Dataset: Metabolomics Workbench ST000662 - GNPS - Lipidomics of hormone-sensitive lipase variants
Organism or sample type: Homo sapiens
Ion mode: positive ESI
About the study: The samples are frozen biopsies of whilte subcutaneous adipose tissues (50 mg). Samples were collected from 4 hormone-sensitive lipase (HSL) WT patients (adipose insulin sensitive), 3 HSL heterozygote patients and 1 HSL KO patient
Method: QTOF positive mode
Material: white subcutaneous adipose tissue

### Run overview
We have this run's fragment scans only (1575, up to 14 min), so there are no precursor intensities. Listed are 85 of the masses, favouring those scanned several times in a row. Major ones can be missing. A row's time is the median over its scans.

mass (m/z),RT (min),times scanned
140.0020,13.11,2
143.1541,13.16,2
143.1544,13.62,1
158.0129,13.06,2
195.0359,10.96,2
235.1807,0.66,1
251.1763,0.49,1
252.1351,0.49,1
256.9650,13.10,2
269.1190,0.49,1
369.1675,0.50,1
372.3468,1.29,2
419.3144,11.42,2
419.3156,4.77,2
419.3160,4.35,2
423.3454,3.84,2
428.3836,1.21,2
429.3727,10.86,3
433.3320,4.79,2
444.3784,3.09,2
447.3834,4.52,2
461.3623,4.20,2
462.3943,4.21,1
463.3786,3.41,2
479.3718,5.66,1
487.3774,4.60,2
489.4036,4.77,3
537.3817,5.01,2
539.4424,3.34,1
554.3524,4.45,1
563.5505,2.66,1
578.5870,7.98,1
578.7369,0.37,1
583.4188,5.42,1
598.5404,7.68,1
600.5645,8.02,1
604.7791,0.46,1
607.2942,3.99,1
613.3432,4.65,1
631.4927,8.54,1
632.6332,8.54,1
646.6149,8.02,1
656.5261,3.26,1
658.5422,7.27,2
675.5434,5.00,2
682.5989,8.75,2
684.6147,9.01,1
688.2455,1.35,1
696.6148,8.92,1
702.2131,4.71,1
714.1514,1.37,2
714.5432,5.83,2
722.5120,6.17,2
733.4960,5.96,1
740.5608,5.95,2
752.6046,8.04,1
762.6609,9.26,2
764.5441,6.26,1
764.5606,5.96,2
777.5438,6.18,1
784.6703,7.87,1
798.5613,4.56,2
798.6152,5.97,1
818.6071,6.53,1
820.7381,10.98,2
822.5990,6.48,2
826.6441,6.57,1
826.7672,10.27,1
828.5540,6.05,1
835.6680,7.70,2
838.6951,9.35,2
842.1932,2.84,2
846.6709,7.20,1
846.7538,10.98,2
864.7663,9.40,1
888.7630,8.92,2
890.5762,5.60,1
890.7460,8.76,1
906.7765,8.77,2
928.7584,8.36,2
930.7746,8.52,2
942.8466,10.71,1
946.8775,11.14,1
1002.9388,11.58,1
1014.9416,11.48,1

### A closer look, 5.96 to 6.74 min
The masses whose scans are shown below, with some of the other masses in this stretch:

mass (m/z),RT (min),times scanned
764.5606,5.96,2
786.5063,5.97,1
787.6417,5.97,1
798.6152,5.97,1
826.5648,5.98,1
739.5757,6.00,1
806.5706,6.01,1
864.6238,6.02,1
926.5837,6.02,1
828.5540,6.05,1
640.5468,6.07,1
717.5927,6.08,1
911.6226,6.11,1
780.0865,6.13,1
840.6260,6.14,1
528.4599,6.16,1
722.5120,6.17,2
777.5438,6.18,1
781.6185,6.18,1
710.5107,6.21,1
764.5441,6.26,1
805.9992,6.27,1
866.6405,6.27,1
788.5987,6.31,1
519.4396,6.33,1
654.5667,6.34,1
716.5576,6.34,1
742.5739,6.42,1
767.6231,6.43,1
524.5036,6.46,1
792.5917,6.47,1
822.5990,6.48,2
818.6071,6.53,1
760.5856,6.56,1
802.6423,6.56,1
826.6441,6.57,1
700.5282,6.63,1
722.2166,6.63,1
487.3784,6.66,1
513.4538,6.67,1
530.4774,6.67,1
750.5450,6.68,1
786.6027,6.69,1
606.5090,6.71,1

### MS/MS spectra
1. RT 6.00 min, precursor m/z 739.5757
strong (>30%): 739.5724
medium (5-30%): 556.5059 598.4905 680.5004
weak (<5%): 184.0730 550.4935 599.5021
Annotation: Mass differences fit C3H9N to 680.5004. Likely formula C40H81N2O6P ([M+Na]+, ion C40H81N2NaO6P+). Confidence 0.88. Likely class: Sphingolipids.

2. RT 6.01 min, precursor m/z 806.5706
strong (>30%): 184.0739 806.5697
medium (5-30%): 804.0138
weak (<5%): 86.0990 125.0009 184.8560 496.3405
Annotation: Fragment formulas: 184.0739 C5H15NO4P+, 125.0009 C2H6O4P+. phosphatidylcholine; PC 38:6; C46H80NO8P; [M+H]+.

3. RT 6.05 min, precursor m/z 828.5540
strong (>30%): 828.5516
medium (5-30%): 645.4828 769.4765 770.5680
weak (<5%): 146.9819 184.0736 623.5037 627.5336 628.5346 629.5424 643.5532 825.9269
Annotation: Elutes with scan 2, and the two masses fit one molecule, C46H80NO8P, as [M+H]+ there and [M+Na]+ here. The ion is then C46H80NNaO8P+.

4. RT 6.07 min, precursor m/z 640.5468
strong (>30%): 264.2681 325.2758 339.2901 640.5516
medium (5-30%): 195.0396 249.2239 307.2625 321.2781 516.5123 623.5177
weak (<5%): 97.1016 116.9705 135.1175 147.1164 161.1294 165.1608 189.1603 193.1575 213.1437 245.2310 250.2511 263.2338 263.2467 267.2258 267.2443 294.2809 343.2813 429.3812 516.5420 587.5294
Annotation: Best ion formula, uncertain: C38H74NO6+. A better scan would help confirm this. Confidence 0.69.

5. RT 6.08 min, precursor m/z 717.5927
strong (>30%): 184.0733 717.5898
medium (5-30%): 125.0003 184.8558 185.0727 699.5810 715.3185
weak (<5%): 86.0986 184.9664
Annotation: Fragments: 699.5810 C40H80N2O5P+, 184.0733 C5H15NO4P+. Fragments are those of a sphingomyelin. Mass fits SM 35:1;O2, C40H81N2O6P, as [M+H]+.

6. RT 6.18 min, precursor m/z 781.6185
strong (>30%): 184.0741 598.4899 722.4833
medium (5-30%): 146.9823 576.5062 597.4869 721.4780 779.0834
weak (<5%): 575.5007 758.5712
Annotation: Ion formula C45H86N2O6P+; adduct and structure open.

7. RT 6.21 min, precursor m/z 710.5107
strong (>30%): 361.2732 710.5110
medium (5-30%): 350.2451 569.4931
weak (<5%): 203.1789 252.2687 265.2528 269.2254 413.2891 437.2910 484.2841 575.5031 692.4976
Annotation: Mass differences fit C2H8NO4P to 569.4931. Best ion formula, uncertain: C40H73NO7P+.

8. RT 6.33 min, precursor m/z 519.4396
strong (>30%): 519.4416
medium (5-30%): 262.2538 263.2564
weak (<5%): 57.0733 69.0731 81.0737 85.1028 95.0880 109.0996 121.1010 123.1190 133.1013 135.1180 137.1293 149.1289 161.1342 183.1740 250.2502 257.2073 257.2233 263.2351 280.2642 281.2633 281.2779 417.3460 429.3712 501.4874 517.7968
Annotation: Low-mass fragments fit 135.1180 C10H15+, 133.1013 C10H13+, 121.1010 C9H13+.

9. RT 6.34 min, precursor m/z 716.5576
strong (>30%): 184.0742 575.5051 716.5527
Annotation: Candidate ion formulas, none certain: C40H79NO7P+, score 0.67. If right, neutral C40H78NO7P, [M+H]+. Under C40H79NO7P+: assigned product ions: 575.5051 C37H67O4+, 184.0742 C5H15NO4P+.

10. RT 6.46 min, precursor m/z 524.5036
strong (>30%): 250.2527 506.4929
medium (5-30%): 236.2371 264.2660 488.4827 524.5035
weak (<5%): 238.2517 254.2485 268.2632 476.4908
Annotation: Mass differences fit H2O to 506.4929. Fragments: 506.4929 C33H64NO2+, 250.2527 C17H32N+. Tentatively the lipid Cer 33:1;O2 (C33H65NO3, [M+H]+). Confidence 0.52.

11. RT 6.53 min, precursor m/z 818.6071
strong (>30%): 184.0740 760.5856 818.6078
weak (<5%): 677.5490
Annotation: Best ion formula, uncertain: C48H85NO7P+. A better scan would help confirm this.

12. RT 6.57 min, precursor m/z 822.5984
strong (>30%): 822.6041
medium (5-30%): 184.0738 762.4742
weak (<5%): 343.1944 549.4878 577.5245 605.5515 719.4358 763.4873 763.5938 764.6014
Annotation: Ion formula C47H85NO8P+; adduct and structure open.

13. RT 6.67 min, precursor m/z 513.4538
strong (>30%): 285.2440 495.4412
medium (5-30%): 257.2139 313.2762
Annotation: Peaks explained: 495.4412 C31H59O4+, 313.2762 C19H37O3+, 285.2440 C17H33O3+. Best ion formula, uncertain: C31H61O5+.

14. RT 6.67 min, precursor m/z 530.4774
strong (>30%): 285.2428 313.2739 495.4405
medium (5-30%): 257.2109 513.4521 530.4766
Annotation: Assigned product ions: 495.4405 C31H59O4+, 285.2428 C17H33O3+. Level 3: DG 28:0 | C31H60O5 | [M+NH4]+.

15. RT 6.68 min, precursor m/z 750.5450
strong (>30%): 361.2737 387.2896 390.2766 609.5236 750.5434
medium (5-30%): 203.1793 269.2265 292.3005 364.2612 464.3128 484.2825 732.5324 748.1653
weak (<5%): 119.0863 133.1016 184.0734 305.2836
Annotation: Assigned ions: 390.2766 C20H41NO4P+, 361.2737 C23H37O3+. Likely formula C43H76NO7P ([M+H]+, ion C43H77NO7P+). Confidence 0.98.

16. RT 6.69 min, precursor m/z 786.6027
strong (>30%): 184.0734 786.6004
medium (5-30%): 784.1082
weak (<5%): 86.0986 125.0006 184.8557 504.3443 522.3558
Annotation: Peaks explained: 522.3558 C26H53NO7P+, 184.0734 C5H15NO4P+, 125.0006 C2H6O4P+. PC 36:2, C44H84NO8P, [M+H]+; phosphatidylcholine by its class-specific fragments.

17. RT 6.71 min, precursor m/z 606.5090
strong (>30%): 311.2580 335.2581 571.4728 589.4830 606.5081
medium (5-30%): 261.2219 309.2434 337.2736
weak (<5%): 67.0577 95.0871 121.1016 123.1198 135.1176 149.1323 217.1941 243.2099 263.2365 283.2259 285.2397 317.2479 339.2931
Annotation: Fragment formulas: 571.4728 C37H63O4+, 311.2580 C19H35O3+. The fragments point to diacylglycerol: DG 16:1_18:3, C37H64O5, [M+NH4]+.

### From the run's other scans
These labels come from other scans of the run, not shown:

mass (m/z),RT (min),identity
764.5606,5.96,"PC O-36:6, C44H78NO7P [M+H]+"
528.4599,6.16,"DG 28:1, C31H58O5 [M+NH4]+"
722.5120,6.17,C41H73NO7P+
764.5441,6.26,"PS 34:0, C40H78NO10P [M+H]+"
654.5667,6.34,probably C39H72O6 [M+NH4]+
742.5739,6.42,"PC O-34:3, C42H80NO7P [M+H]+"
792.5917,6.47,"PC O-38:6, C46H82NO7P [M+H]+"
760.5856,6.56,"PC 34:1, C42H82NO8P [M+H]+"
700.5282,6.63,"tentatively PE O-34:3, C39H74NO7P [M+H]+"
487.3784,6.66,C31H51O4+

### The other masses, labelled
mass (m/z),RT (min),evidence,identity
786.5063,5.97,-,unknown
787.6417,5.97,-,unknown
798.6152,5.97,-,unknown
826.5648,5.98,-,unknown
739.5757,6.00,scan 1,probably C40H81N2O6P [M+Na]+
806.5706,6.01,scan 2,"PC 38:6, C46H80NO8P [M+H]+"
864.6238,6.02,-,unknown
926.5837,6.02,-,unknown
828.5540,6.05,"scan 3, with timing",probably [M+Na]+ of the molecule that gives 806.5706 (PC 38:6)
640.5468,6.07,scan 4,tentatively C38H74NO6+
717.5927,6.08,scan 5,"SM 35:1;O2, C40H81N2O6P [M+H]+"
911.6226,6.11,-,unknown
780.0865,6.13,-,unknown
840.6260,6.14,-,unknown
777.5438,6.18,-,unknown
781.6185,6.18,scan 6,probably C45H86N2O6P+
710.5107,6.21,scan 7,tentatively C40H73NO7P+
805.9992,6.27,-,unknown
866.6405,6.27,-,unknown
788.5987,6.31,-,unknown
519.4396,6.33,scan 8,unknown
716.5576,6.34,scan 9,unknown
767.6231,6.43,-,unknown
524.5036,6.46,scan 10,"tentatively Cer 33:1;O2, C33H65NO3 [M+H]+"
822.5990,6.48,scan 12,probably C47H85NO8P+
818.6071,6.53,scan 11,tentatively C48H85NO7P+
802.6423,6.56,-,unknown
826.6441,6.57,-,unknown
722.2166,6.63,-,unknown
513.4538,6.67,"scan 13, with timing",probably [M+H]+ of the molecule that gives 530.4774 (DG 28:0)
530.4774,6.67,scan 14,"DG 28:0, C31H60O5 [M+NH4]+"
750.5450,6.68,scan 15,probably C43H76NO7P [M+H]+
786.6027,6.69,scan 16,"PC 36:2, C44H84NO8P [M+H]+"
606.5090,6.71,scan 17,"DG 16:1_18:3, C37H64O5 [M+NH4]+"

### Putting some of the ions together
- At 6.01 min, 2 masses probably come from one molecule, PC 38:6 (C46H80NO8P): 806.5706 [M+H]+ and 828.5540 [M+Na]+.
- At 6.67 min, 2 masses probably come from one molecule, DG 28:0 (C31H60O5): 530.4774 [M+NH4]+ and 513.4538 [M+H]+.